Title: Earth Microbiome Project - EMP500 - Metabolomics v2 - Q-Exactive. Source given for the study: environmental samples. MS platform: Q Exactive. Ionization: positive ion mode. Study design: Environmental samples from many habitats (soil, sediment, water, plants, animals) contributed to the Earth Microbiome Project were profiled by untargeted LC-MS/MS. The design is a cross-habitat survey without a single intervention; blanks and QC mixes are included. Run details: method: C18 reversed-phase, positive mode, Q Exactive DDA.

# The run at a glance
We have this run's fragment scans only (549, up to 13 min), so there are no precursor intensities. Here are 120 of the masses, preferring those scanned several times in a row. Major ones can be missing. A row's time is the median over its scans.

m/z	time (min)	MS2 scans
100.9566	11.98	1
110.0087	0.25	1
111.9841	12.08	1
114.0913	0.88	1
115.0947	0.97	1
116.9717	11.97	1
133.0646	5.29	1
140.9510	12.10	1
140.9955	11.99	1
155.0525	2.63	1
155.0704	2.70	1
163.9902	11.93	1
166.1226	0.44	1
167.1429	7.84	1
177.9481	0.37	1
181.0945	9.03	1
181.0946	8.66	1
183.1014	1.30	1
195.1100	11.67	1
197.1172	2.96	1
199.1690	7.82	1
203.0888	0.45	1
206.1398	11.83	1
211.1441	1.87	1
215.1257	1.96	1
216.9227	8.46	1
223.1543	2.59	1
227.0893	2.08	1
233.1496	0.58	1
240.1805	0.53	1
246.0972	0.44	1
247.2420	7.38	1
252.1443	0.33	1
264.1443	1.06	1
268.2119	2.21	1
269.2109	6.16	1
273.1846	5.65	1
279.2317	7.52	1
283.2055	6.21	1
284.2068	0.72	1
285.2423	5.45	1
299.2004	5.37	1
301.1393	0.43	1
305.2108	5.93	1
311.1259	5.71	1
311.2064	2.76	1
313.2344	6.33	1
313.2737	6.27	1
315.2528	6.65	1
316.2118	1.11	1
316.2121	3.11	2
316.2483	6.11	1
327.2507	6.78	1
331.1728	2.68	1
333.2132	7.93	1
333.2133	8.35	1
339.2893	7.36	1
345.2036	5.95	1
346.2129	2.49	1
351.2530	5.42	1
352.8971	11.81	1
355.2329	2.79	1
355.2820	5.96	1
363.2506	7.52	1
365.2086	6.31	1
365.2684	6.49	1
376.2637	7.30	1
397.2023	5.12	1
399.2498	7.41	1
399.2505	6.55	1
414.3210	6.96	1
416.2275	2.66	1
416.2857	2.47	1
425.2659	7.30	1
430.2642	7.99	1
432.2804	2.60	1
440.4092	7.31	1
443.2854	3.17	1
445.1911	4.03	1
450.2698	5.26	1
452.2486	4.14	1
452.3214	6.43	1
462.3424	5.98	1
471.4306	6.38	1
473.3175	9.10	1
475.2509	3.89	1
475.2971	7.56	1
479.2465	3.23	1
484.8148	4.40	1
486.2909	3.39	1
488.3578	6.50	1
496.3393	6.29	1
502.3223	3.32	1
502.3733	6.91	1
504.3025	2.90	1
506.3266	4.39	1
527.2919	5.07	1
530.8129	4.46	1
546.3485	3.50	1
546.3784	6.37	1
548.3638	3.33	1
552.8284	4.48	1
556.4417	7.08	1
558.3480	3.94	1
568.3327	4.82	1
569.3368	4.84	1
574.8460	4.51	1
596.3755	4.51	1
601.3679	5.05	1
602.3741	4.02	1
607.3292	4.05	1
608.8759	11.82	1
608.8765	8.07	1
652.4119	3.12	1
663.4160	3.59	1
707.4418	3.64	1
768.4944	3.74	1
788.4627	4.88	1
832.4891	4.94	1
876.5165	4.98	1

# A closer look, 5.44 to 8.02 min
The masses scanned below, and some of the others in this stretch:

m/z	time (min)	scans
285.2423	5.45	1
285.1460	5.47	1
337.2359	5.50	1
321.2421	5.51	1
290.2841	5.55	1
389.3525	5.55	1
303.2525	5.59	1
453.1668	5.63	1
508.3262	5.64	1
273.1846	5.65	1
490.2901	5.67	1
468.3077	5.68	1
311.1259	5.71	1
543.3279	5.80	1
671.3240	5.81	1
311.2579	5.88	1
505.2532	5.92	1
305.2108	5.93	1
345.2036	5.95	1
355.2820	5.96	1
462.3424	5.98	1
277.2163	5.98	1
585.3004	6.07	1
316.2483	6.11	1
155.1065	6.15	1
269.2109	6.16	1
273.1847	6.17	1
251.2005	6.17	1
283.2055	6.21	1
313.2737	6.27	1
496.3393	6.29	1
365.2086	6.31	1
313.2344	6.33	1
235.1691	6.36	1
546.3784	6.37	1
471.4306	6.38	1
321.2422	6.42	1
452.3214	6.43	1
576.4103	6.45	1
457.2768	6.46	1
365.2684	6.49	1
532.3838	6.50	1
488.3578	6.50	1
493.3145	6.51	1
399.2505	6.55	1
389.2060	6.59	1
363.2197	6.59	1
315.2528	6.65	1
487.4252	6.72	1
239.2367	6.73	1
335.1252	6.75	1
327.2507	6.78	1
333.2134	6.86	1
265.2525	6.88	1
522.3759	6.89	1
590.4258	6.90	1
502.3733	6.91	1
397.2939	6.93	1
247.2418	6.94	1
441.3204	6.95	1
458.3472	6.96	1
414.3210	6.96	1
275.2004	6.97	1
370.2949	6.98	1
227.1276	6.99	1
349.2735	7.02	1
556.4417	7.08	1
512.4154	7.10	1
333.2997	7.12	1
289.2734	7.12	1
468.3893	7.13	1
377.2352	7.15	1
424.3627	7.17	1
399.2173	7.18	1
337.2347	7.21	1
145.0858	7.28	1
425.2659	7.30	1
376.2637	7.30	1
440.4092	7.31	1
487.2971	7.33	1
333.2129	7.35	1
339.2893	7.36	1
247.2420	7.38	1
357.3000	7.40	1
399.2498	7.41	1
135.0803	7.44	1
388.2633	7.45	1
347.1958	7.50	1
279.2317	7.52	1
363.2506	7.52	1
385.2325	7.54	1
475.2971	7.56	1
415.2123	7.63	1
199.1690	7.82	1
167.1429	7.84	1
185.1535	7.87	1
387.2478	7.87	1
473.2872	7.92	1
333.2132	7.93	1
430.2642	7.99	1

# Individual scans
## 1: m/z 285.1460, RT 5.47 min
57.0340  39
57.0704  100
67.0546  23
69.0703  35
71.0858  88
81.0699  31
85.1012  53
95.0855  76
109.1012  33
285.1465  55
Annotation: Composition C16H22NaO3+; not identified further. Another ion of the same compound would help confirm this.
Peaks: m/z 285.1465 precursor; m/z 109.1012 C8H13+; m/z 95.0855 C7H11+; m/z 85.1012 C6H13+; m/z 81.0699 C6H9+; m/z 71.0858 C5H11+; m/z 69.0703 C5H9+; m/z 67.0546 C5H7+; m/z 57.0704 C4H9+; m/z 57.0340 C3H5O+

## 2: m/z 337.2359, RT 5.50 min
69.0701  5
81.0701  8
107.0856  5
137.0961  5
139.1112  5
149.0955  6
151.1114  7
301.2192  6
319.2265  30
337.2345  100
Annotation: Neutral losses: H2O to 319.2265. Fragments with one fitting formula: 151.1114 C10H15O+, 137.0961 C9H13O+, 107.0856 C8H11+, 81.0701 C6H9+, 69.0701 C5H9+.

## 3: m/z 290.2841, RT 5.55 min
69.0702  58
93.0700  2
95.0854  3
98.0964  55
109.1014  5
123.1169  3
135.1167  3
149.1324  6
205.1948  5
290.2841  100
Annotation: Composition C20H36N+; not identified further.
Peaks: m/z 290.2841 precursor; m/z 205.1948 C15H25+ (loss of C5H11N); m/z 149.1324 C11H17+; m/z 135.1167 C10H15+; m/z 123.1169 C9H15+; m/z 109.1014 C8H13+; m/z 98.0964 C6H12N+; m/z 95.0854 C7H11+; m/z 69.0702 C5H9+

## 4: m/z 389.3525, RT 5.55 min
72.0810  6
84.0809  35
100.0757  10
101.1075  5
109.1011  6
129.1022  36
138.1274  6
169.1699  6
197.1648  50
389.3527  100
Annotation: Ion formula probably C25H45N2O+.
Peaks: m/z 389.3527 precursor; m/z 197.1648 C11H21N2O+; m/z 169.1699 C10H21N2+; m/z 138.1274 C9H16N+; m/z 129.1022 C6H13N2O+; m/z 109.1011 C8H13+; m/z 101.1075 C5H13N2+; m/z 100.0757 C5H10NO+; m/z 84.0809 C5H10N+; m/z 72.0810 C4H10N+

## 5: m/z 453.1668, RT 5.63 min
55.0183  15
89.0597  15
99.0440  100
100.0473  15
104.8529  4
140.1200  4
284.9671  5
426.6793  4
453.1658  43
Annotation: Ion formula probably C24H30KO6+. A better scan would help confirm this.
Peaks: m/z 453.1658 precursor; m/z 99.0440 C5H7O2+; m/z 55.0183 C3H3O+

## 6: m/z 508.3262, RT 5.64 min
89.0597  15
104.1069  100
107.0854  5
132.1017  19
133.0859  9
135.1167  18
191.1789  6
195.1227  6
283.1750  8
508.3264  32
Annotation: Tentatively CCC=CCC=CCC=CCC=CCC=CCC(=O)OCC(O)COC(OCC[N+](C)(C)C)C(=O)[O-] or a related isomer (C28H45NO7, [M+H]+). A better scan would help confirm this.
Peaks: m/z 508.3264 precursor; m/z 283.1750 C12H27O7+; m/z 195.1227 C8H19O5+; m/z 191.1789 C14H23+; m/z 135.1167 C10H15+; m/z 132.1017 C6H14NO2+; m/z 107.0854 C8H11+; m/z 104.1069 C5H14NO+

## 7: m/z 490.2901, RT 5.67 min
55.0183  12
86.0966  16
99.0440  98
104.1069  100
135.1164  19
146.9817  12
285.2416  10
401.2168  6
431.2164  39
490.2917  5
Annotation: Likely the lipid LPC 14:0 (C22H46NO7P, [M+Na]+).
Peaks: m/z 490.2917 precursor; m/z 431.2164 C19H37NaO7P+ (loss of C3H9N); m/z 285.2416 C17H33O3+; m/z 146.9817 C2H5NaO4P+; m/z 135.1164 C10H15+; m/z 104.1069 C5H14NO+; m/z 99.0440 C5H7O2+; m/z 86.0966 C5H12N+; m/z 55.0183 C3H3O+

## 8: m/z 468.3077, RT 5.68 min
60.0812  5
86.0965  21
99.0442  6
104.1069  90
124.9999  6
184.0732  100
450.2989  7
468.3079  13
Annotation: Elutes with scan 7, and together they fit one molecule, C22H46NO7P, as [M+Na]+ there and [M+H]+ here. Fragments are those of a lysophosphatidylcholine. Mass fits LPC 14:0, C22H46NO7P, as [M+H]+. The spectrum gives chain length, not branching or attachment site.
Peaks: m/z 468.3079 precursor; m/z 450.2989 C22H45NO6P+ (loss of H2O); m/z 184.0732 C5H15NO4P+; m/z 124.9999 C2H6O4P+; m/z 104.1069 C5H14NO+; m/z 99.0442 C5H7O2+; m/z 86.0965 C5H12N+; m/z 60.0812 C3H10N+

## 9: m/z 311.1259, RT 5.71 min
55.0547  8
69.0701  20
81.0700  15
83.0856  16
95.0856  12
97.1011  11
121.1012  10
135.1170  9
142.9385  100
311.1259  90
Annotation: Fragments with one fitting formula: 135.1170 C10H15+, 121.1012 C9H13+, 97.1011 C7H13+, 95.0856 C7H11+, 83.0856 C6H11+, 81.0700 C6H9+, 69.0701 C5H9+, 55.0547 C4H7+. Tentative formulas, best first: C13H28O2PS2+ 0.08.

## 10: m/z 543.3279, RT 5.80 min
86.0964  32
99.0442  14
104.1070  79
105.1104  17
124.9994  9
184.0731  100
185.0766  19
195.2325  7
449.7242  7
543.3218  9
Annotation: Likely the lipid LPC 20:5 (C28H48NO7P, [M+H]+). What was isolated is the M+1 isotope of that ion.

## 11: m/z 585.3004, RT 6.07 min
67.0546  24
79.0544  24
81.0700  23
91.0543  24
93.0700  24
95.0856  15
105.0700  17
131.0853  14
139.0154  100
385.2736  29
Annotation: Fragments with one fitting formula: 131.0853 C10H11+, 105.0700 C8H9+, 95.0856 C7H11+, 93.0700 C7H9+, 91.0543 C7H7+, 81.0700 C6H9+, 79.0544 C6H7+, 67.0546 C5H7+.

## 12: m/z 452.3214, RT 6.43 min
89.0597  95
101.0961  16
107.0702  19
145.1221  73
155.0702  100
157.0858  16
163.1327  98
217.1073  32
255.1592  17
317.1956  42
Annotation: Likely Bis[2-(2-butoxyethoxy)ethyl] hexandioate, CCCCOCCOCCOC(=O)CCCCC(=O)OCCOCCOCCCC (C22H42O8, [M+NH4]+).
Peaks: m/z 217.1073 C10H17O5+; m/z 163.1327 C8H19O3+ (piece *OCCOCCOCCCC); m/z 157.0858 C8H13O3+; m/z 155.0702 C8H11O3+; m/z 145.1221 C8H17O2+ (piece *CCOCCOCCCC); m/z 107.0702 C4H11O3+; m/z 101.0961 C6H13O+ (piece *CCOCCCC); m/z 89.0597 C4H9O2+
Possible structures for C22H42O8 [M+NH4]+ (probability): Bis[2-(2-butoxyethoxy)ethyl] hexandioate, CCCCOCCOCCOC(=O)CCCCC(=O)OCCOCCOCCCC, p=71%; bis[2-(2-butoxyethoxy)ethyl] 2-propylpropanedioate, CCCCOCCOCCOC(=O)C(CCC)C(=O)OCCOCCOCCCC, p=3%; other, p=26%

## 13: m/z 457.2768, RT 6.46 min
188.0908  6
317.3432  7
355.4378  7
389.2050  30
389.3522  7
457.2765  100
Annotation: Appears at about the same time as scan 12, and together they fit one molecule, C22H42O8, as [M+NH4]+ there and [M+Na]+ here. So this ion is probably C22H42NaO8+.

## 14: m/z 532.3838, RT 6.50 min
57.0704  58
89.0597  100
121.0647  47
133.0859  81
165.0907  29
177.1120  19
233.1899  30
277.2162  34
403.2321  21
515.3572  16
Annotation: Likely CC(C)(C)CC(C)(C)c1ccc(OCCOCCOCCOCCOCCOCCOCCO)cc1 (C28H50O8, [M+NH4]+). Class: Benzene and substituted derivatives.
Peaks: m/z 515.3572 C28H51O8+ (loss of NH3); m/z 403.2321 C20H35O8+ (piece *c1ccc(OCCOCCOCCOCCOCCOCCOCCO)cc1); m/z 277.2162 C18H29O2+ (piece *CCOCCOc1ccc(C(C)(C)CC(C)(C)C)cc1); m/z 233.1899 C16H25O+ (piece *CCOc1ccc(C(C)(C)CC(C)(C)C)cc1); m/z 165.0907 C10H13O2+; m/z 121.0647 C8H9O+; m/z 57.0704 C4H9+ (piece *C(C)(C)C)
Possible structures for C28H50O8 [M+NH4]+ (probability): CC(C)(C)CC(C)(C)c1ccc(OCCOCCOCCOCCOCCOCCOCCO)cc1, p=77%; other, p=23%

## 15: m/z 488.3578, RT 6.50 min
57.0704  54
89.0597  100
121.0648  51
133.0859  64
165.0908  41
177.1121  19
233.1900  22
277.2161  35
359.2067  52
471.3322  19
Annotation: Likely CC(C)(C)CC(C)(C)c1ccc(OCCOCCOCCOCCOCCOCCO)cc1 (C26H46O7, [M+NH4]+). Class: Benzene and substituted derivatives.
Peaks: m/z 471.3322 C26H47O7+ (loss of NH3); m/z 359.2067 C18H31O7+ (piece *c1ccc(OCCOCCOCCOCCOCCOCCO)cc1); m/z 233.1900 C16H25O+ (piece *CCOc1ccc(C(C)(C)CC(C)(C)C)cc1); m/z 165.0908 C10H13O2+; m/z 121.0648 C8H9O+; m/z 57.0704 C4H9+ (piece *C(C)(C)C)
Possible structures for C26H46O7 [M+NH4]+ (probability): CC(C)(C)CC(C)(C)c1ccc(OCCOCCOCCOCCOCCOCCO)cc1, p=78%; other, p=22%

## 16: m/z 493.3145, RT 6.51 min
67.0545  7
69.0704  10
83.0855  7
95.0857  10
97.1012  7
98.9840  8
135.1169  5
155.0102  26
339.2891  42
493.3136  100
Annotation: Elutes with scan 15, and together they fit one molecule, C26H46O7, as [M+NH4]+ there and [M+Na]+ here. From this scan alone: Fragments with one fitting formula: 135.1169 C10H15+, 97.1012 C7H13+, 95.0857 C7H11+, 83.0855 C6H11+, 69.0704 C5H9+, 67.0545 C5H7+.

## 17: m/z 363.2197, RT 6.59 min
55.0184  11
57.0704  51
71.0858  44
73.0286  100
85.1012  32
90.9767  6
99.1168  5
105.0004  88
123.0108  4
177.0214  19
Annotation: Ion formula probably C18H35O5S+.
Peaks: m/z 177.0214 C6H9O4S+; m/z 123.0108 C3H7O3S+; m/z 105.0004 C3H5O2S+; m/z 99.1168 C7H15+; m/z 85.1012 C6H13+; m/z 73.0286 C3H5O2+; m/z 71.0858 C5H11+; m/z 57.0704 C4H9+; m/z 55.0184 C3H3O+
Possible structures for C18H34O5S [M+H]+ (probability): CCCCCCCCCCCCOC(=O)CCS(=O)CCC(=O)O (in silico), p=17%; other, p=83%

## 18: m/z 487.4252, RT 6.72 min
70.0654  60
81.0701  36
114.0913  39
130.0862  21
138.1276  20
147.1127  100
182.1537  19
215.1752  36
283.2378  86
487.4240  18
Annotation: Tentative formulas, best first: C31H55N2O2+ 0.68. If right, neutral C31H54N2O2, [M+H]+. Assuming C31H55N2O2+: assigned ions: 283.2378 C16H31N2O2+, 215.1752 C11H23N2O2+, 182.1537 C11H20NO+, 147.1127 C6H15N2O2+, 138.1276 C9H16N+, 130.0862 C6H12NO2+, 114.0913 C6H12NO+, 81.0701 C6H9+, 70.0654 C4H8N+.

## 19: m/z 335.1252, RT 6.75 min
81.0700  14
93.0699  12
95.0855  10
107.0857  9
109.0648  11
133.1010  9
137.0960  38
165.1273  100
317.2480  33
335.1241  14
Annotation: Ion formula probably C19H20NaO4+. Another ion of the same compound would help confirm this.
Peaks: m/z 335.1241 precursor; m/z 165.1273 C11H17O+; m/z 137.0960 C9H13O+; m/z 133.1010 C10H13+; m/z 109.0648 C7H9O+; m/z 107.0857 C8H11+; m/z 95.0855 C7H11+; m/z 93.0699 C7H9+; m/z 81.0700 C6H9+

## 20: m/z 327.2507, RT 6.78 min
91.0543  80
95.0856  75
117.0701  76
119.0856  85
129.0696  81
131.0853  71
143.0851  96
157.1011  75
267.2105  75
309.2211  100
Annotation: Fragments with one fitting formula: 119.0856 C9H11+, 117.0701 C9H9+, 95.0856 C7H11+, 91.0543 C7H7+.

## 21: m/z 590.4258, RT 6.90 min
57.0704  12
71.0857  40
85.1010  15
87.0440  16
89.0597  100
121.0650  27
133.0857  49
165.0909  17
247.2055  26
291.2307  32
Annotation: Tentatively CCCCCCCCCc1ccc(OCCOCCOCCOCCOCCOCCOCCOCCO)cc1 or a related isomer (C31H56O9, [M+NH4]+).
Peaks: m/z 247.2055 C17H27O+; m/z 165.0909 C10H13O2+; m/z 121.0650 C8H9O+; m/z 87.0440 C4H7O2+; m/z 85.1010 C6H13+; m/z 71.0857 C5H11+; m/z 57.0704 C4H9+
Possible structures for C31H56O9 [M+NH4]+ (probability): CCCCCCCCCc1ccc(OCCOCCOCCOCCOCCOCCOCCOCCO)cc1, p=42%; CCCCCCC(C)(C)c1ccc(OCCOCCOCCOCCOCCOCCOCCOCCO)cc1, p=7%; CCC(C)CCC(CC)c1ccc(OCCOCCOCCOCCOCCOCCOCCOCCO)cc1, p=3%; other, p=48%

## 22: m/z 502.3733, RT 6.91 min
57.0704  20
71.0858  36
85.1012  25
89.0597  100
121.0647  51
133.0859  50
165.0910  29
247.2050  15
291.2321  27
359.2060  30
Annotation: C27H52NO7+; most likely C27H48O7 as [M+NH4]+. No structure assigned. Class: Benzene and substituted derivatives.
Peaks: m/z 359.2060 C18H31O7+; m/z 247.2050 C17H27O+; m/z 165.0910 C10H13O2+; m/z 121.0647 C8H9O+; m/z 85.1012 C6H13+; m/z 71.0858 C5H11+; m/z 57.0704 C4H9+
Possible structures for C27H48O7 [M+NH4]+ (probability): CCCCCCC(C)(C)c1ccc(OCCOCCOCCOCCOCCOCCO)cc1, p=21%; CCCCCCCCCc1ccc(OCCOCCOCCOCCOCCOCCO)cc1, p=14%; other, p=65%

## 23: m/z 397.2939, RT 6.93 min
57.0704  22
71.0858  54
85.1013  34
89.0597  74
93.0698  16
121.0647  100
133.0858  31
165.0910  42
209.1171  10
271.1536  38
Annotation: C23H41O5+; most likely C23H40O5 as [M+H]+. No structure assigned.
Peaks: m/z 271.1536 C14H23O5+; m/z 209.1171 C12H17O3+; m/z 165.0910 C10H13O2+; m/z 121.0647 C8H9O+; m/z 93.0698 C7H9+; m/z 85.1013 C6H13+; m/z 71.0858 C5H11+; m/z 57.0704 C4H9+
Possible structures for C23H40O5 [M+H]+ (probability): CCCCCCC(C)(C)c1ccc(OCCOCCOCCOCCO)cc1, p=17%; nonoxynol 4, CCCCCCCCCc1ccc(OCCOCCOCCOCCO)cc1, p=15%; other, p=68%

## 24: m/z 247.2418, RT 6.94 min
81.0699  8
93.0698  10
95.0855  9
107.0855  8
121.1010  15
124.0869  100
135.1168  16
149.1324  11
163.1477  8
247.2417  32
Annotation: Composition C18H31+; not identified further. Much of the strong signal is not assigned to this ion.

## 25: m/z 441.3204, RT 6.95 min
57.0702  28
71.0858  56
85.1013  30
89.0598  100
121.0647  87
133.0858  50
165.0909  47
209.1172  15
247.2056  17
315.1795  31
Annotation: Tentatively CCCCCCCCCc1ccc(OCCOCCOCCOCCOCCO)cc1 or a related isomer (C25H44O6, [M+H]+).
Peaks: m/z 315.1795 C16H27O6+; m/z 247.2056 C17H27O+; m/z 209.1172 C12H17O3+; m/z 165.0909 C10H13O2+; m/z 121.0647 C8H9O+; m/z 85.1013 C6H13+; m/z 71.0858 C5H11+; m/z 57.0702 C4H9+
Possible structures for C25H44O6 [M+H]+ (probability): CCCCCCCCCc1ccc(OCCOCCOCCOCCOCCO)cc1, p=28%; CCCCCCC(C)(C)c1ccc(OCCOCCOCCOCCOCCO)cc1, p=14%; other, p=58%

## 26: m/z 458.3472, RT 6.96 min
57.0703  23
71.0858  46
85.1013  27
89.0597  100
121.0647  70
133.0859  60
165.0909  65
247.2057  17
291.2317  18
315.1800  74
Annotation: Comes out with scan 25, and the two masses fit one molecule, C25H44O6, as [M+H]+ there and [M+NH4]+ here. That would make the ion C25H48NO6+.
Peaks: m/z 315.1800 C16H27O6+; m/z 247.2057 C17H27O+; m/z 165.0909 C10H13O2+; m/z 121.0647 C8H9O+; m/z 85.1013 C6H13+; m/z 71.0858 C5H11+; m/z 57.0703 C4H9+
Possible structures for C25H44O6 [M+NH4]+ (probability): CCCCCCC(C)(C)c1ccc(OCCOCCOCCOCCOCCO)cc1, p=28%; CCCCCCCCCc1ccc(OCCOCCOCCOCCOCCO)cc1, p=14%; other, p=58%

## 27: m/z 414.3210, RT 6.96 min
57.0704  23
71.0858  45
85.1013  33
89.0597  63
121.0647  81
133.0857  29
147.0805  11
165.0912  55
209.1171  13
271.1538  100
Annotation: Comes out with scan 23, and together they fit one molecule, C23H40O5, as [M+H]+ there and [M+NH4]+ here. So this ion is probably C23H44NO5+.
Peaks: m/z 271.1538 C14H23O5+; m/z 209.1171 C12H17O3+; m/z 165.0912 C10H13O2+; m/z 147.0805 C10H11O+; m/z 121.0647 C8H9O+; m/z 85.1013 C6H13+; m/z 71.0858 C5H11+; m/z 57.0704 C4H9+

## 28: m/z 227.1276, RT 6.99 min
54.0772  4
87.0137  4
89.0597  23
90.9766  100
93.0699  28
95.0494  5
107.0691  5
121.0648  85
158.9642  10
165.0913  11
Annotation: Composition C12H19O4+; not identified further.
Peaks: m/z 165.0913 C10H13O2+ (loss of C2H6O2); m/z 121.0648 C8H9O+; m/z 95.0494 C6H7O+; m/z 93.0699 C7H9+; m/z 89.0597 C4H9O2+

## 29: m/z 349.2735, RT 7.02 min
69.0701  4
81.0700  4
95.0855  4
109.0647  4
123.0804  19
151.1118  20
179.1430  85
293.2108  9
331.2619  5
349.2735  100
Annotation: Tentatively 12,15-Epoxy-13,14-dimethyleicosa-10,12,14-trienoic acid, CCCCCc1oc(C=CCCCCCCCCC(=O)O)c(C)c1C or a related isomer (C22H36O3, [M+H]+).
Peaks: m/z 349.2735 precursor; m/z 293.2108 C18H29O3+ (loss of C4H8); m/z 179.1430 C12H19O+; m/z 151.1118 C10H15O+; m/z 123.0804 C8H11O+; m/z 109.0647 C7H9O+; m/z 95.0855 C7H11+; m/z 81.0700 C6H9+; m/z 69.0701 C5H9+

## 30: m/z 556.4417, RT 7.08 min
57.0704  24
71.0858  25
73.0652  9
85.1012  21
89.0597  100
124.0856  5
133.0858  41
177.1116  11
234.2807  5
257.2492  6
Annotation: [M+NH4]+ of C28H58O9; probably Octaethylene glycol monododecyl ether, CCCCCCCCCCCCOCCOCCOCCOCCOCCOCCOCCOCCO or a near isomer.
Peaks: m/z 177.1116 C8H17O4+; m/z 133.0858 C6H13O3+; m/z 89.0597 C4H9O2+; m/z 85.1012 C6H13+; m/z 73.0652 C4H9O+; m/z 71.0858 C5H11+; m/z 57.0704 C4H9+

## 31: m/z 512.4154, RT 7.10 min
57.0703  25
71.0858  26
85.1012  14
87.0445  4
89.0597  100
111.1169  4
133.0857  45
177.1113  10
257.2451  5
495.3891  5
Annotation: Tentatively Dodecylheptaglycol, CCCCCCCCCCCCOCCOCCOCCOCCOCCOCCOCCO or a related isomer (C26H54O8, [M+NH4]+). Class: Organooxygen compounds.
Peaks: m/z 495.3891 C26H55O8+ (loss of NH3); m/z 177.1113 C8H17O4+; m/z 133.0857 C6H13O3+; m/z 89.0597 C4H9O2+; m/z 87.0445 C4H7O2+; m/z 85.1012 C6H13+; m/z 71.0858 C5H11+; m/z 57.0703 C4H9+

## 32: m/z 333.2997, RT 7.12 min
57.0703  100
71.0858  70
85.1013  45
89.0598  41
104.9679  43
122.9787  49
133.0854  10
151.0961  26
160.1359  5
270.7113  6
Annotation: Tentatively 2-[2-(2-tridecoxyethoxy)ethoxy]ethanol, CCCCCCCCCCCCCOCCOCCOCCO or a related isomer (C19H40O4, [M+H]+). Class: Organooxygen compounds.
Peaks: m/z 151.0961 C6H15O4+; m/z 85.1013 C6H13+; m/z 71.0858 C5H11+; m/z 57.0703 C4H9+
Possible structures for C19H40O4 [M+H]+ (probability): 2-[2-(2-tridecoxyethoxy)ethoxy]ethanol, CCCCCCCCCCCCCOCCOCCOCCO, p=34%; 2-[2-[2-(11-methyldodecoxy)ethoxy]ethoxy]ethanol, CC(C)CCCCCCCCCCOCCOCCOCCO, p=9%; other, p=57%

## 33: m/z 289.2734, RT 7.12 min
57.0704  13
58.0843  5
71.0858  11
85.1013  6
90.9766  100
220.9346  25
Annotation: C17H37O3+; most likely C17H36O3 as [M+H]+. No structure assigned. Much of the strong signal is not assigned to this ion.

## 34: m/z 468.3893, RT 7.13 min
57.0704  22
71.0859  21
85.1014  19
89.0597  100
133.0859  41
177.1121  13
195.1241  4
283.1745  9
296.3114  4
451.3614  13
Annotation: Tentatively Hexaethylene glycol monododecyl ether, CCCCCCCCCCCCOCCOCCOCCOCCOCCOCCO or a related isomer (C24H50O7, [M+NH4]+). Class: Organooxygen compounds.
Peaks: m/z 283.1745 C12H27O7+; m/z 85.1014 C6H13+; m/z 71.0859 C5H11+; m/z 57.0704 C4H9+

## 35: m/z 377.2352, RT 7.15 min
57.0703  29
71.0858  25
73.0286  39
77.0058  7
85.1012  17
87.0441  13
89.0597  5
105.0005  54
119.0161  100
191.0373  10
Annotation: C19H37O5S+; most likely C19H36O5S as [M+H]+. No structure assigned. Class: Carboxylic acids and derivatives.
Peaks: m/z 191.0373 C7H11O4S+; m/z 119.0161 C4H7O2S+; m/z 105.0005 C3H5O2S+; m/z 87.0441 C4H7O2+; m/z 85.1012 C6H13+; m/z 77.0058 C2H5OS+; m/z 73.0286 C3H5O2+; m/z 71.0858 C5H11+; m/z 57.0703 C4H9+

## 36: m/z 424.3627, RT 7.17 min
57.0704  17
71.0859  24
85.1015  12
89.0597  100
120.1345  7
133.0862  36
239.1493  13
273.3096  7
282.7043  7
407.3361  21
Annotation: [M+NH4]+ of C22H46O6; probably Laureth-5, CCCCCCCCCCCCOCCOCCOCCOCCOCCO or a near isomer.
Peaks: m/z 407.3361 C22H47O6+ (loss of NH3); m/z 239.1493 C10H23O6+; m/z 85.1015 C6H13+; m/z 71.0859 C5H11+; m/z 57.0704 C4H9+

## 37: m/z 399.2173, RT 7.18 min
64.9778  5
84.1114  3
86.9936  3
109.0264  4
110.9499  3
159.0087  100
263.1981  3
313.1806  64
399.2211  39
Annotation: Comes out with scan 35, and together they fit one molecule, C19H36O5S, as [M+H]+ there and [M+Na]+ here. So this ion is probably C19H36NaO5S+.
Peaks: m/z 399.2211 precursor; m/z 313.1806 C15H30NaO3S+ (loss of C4H6O2); m/z 159.0087 C4H8NaO3S+

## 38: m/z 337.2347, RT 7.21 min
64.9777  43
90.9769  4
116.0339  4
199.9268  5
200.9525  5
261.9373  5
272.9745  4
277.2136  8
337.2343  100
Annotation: Ion formula probably C18H34NaO4+. Another ion of the same compound would help confirm this.

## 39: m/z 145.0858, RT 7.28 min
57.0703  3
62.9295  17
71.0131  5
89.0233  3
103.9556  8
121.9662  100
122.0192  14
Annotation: Ion formula probably C7H13O3+. Much of the strong signal is not assigned to this ion.

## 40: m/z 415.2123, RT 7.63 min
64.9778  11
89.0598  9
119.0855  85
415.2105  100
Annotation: Ion formula probably C25H27N4O2+.
Peaks: m/z 415.2105 precursor; m/z 119.0855 C9H11+

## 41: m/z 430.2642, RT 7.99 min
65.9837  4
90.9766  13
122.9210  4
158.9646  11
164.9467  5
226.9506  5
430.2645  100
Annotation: Ion formula probably C24H38NaO5+. What was isolated is the M+1 isotope of that ion.

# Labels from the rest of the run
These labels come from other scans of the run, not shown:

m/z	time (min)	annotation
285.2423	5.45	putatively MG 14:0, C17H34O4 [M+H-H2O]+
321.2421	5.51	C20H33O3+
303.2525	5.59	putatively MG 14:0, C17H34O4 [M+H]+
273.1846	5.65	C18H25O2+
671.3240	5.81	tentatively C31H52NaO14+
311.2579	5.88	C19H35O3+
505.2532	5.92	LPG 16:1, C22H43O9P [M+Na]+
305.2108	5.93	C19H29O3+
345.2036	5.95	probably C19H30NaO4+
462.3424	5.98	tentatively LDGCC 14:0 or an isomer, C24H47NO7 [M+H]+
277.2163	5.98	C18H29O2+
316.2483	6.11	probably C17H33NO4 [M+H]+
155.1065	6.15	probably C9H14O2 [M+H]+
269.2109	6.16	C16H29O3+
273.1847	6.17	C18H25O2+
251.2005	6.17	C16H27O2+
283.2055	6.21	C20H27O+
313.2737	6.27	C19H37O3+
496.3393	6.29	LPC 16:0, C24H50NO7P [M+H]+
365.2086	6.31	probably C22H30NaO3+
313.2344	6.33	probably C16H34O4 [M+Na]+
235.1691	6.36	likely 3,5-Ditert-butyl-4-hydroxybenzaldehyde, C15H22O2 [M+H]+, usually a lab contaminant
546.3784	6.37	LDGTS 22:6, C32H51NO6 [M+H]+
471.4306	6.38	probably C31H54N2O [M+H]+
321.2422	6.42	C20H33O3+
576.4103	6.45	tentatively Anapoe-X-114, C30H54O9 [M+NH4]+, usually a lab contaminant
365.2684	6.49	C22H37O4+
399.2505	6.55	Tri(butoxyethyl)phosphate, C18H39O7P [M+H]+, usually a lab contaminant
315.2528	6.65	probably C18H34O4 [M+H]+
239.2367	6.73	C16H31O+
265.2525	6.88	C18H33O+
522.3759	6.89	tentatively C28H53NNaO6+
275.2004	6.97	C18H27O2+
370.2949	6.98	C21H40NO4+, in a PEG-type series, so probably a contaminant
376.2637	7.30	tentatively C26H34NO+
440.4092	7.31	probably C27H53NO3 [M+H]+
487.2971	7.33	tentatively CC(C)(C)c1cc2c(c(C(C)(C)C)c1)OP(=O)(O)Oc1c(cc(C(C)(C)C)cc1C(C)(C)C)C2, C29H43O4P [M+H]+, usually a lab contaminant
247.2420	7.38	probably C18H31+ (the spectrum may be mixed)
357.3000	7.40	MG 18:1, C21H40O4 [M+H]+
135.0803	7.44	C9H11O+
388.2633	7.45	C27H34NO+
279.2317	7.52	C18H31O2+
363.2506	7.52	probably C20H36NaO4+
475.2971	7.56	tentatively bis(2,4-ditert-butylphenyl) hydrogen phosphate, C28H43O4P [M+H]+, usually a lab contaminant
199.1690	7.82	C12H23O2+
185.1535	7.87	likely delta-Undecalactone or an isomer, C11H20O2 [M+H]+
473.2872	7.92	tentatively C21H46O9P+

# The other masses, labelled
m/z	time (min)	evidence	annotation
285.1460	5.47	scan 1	probably C16H22NaO3+
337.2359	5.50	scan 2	no label
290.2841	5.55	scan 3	C20H36N+
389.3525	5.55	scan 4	tentatively C25H45N2O+
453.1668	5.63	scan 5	tentatively C24H30KO6+
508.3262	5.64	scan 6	tentatively CCC=CCC=CCC=CCC=CCC=CCC(=O)OCC(O)COC(OCC[N+](C)(C)C)C(=O)[O-] or an isomer, C28H45NO7 [M+H]+
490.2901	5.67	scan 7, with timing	probably [M+Na]+ of the molecule that gives 468.3077 (LPC 14:0)
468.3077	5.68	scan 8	LPC 14:0, C22H46NO7P [M+H]+
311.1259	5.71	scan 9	no label
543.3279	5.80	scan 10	perhaps an isotope peak of C28H49NO7P+
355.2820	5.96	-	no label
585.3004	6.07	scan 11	no label
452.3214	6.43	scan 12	likely Bis[2-(2-butoxyethoxy)ethyl] hexandioate, C22H42O8 [M+NH4]+, usually a lab contaminant
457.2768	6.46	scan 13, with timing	probably [M+Na]+ of the molecule that gives 452.3214 (likely Bis[2-(2-butoxyethoxy)ethyl] hexandioate), usually a lab contaminant
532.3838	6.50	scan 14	likely CC(C)(C)CC(C)(C)c1ccc(OCCOCCOCCOCCOCCOCCOCCO)cc1, C28H50O8 [M+NH4]+, usually a lab contaminant
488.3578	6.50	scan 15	likely CC(C)(C)CC(C)(C)c1ccc(OCCOCCOCCOCCOCCOCCO)cc1, C26H46O7 [M+NH4]+, usually a lab contaminant
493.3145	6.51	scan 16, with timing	probably [M+Na]+ of the molecule that gives 488.3578 (C26H46O7), usually a lab contaminant
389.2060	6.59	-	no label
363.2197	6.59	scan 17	tentatively C18H35O5S+
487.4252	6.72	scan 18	no label
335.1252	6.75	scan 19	tentatively C19H20NaO4+
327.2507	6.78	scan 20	no label
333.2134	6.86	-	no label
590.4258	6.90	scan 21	tentatively CCCCCCCCCc1ccc(OCCOCCOCCOCCOCCOCCOCCOCCO)cc1 or an isomer, C31H56O9 [M+NH4]+, usually a lab contaminant
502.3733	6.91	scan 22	probably C27H48O7 [M+NH4]+, in a PEG-type series, so probably a contaminant
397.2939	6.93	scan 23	probably C23H40O5 [M+H]+
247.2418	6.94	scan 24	probably C18H31+ (the spectrum may be mixed)
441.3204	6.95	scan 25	tentatively CCCCCCCCCc1ccc(OCCOCCOCCOCCOCCO)cc1 or an isomer, C25H44O6 [M+H]+, usually a lab contaminant
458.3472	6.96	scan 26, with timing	probably [M+NH4]+ of the molecule that gives 441.3204 (tentatively CCCCCCCCCc1ccc(OCCOCCOCCOCCOCCO)cc1 or an isomer), usually a lab contaminant
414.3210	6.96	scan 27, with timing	probably [M+NH4]+ of the molecule that gives 397.2939 (C23H40O5)
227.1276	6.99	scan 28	C12H19O4+
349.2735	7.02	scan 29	tentatively 12,15-Epoxy-13,14-dimethyleicosa-10,12,14-trienoic acid or an isomer, C22H36O3 [M+H]+
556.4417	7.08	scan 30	likely Octaethylene glycol monododecyl ether or an isomer, C28H58O9 [M+NH4]+, usually a lab contaminant
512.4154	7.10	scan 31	tentatively Dodecylheptaglycol or an isomer, C26H54O8 [M+NH4]+, usually a lab contaminant
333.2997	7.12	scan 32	tentatively 2-[2-(2-tridecoxyethoxy)ethoxy]ethanol or an isomer, C19H40O4 [M+H]+, usually a lab contaminant
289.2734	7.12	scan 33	probably C17H36O3 [M+H]+ (the spectrum may be mixed)
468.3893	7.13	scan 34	tentatively Hexaethylene glycol monododecyl ether or an isomer, C24H50O7 [M+NH4]+, usually a lab contaminant
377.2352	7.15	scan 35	probably C19H36O5S [M+H]+
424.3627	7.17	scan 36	likely Laureth-5 or an isomer, C22H46O6 [M+NH4]+, usually a lab contaminant
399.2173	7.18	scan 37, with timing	probably [M+Na]+ of the molecule that gives 377.2352 (C19H36O5S)
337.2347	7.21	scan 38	tentatively C18H34NaO4+
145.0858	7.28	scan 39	tentatively C7H13O3+ (the spectrum may be mixed)
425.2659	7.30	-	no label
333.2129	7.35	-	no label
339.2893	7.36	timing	probably [M+H-H2O]+ of the molecule that gives 357.3000 (MG 18:1)
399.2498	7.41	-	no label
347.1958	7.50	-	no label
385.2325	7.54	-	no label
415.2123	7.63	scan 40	tentatively C25H27N4O2+
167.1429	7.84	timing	probably [M+H-H2O]+ of the molecule that gives 185.1535 (likely delta-Undecalactone or an isomer)
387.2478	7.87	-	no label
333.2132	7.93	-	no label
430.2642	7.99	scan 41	perhaps an isotope peak of C24H38NaO5+

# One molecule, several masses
- At 5.68 min, 2 masses probably come from one molecule, LPC 14:0 (C22H46NO7P): 468.3077 [M+H]+ and 490.2901 [M+Na]+.
- At 6.43 min, 2 masses probably come from one molecule, likely Bis[2-(2-butoxyethoxy)ethyl] hexandioate (C22H42O8), usually a lab contaminant: 452.3214 [M+NH4]+ and 457.2768 [M+Na]+.
- At 6.50 min, 2 masses probably come from one molecule, likely CC(C)(C)CC(C)(C)c1ccc(OCCOCCOCCOCCOCCOCCO)cc1 (C26H46O7), usually a lab contaminant: 488.3578 [M+NH4]+ and 493.3145 [M+Na]+.
- At 6.93 min, 2 masses probably come from one molecule, C23H40O5: 397.2939 [M+H]+ and 414.3210 [M+NH4]+.
- At 6.95 min, 2 masses probably come from one molecule, tentatively CCCCCCCCCc1ccc(OCCOCCOCCOCCOCCO)cc1 or an isomer (C25H44O6), usually a lab contaminant: 441.3204 [M+H]+ and 458.3472 [M+NH4]+.
- At 7.15 min, 2 masses probably come from one molecule, C19H36O5S: 377.2352 [M+H]+ and 399.2173 [M+Na]+.
- At 7.40 min, 2 masses probably come from one molecule, MG 18:1 (C21H40O4): 357.3000 [M+H]+ and 339.2893 [M+H-H2O]+.
- At 7.87 min, 2 masses probably come from one molecule, likely delta-Undecalactone or an isomer (C11H20O2): 185.1535 [M+H]+ and 167.1429 [M+H-H2O]+.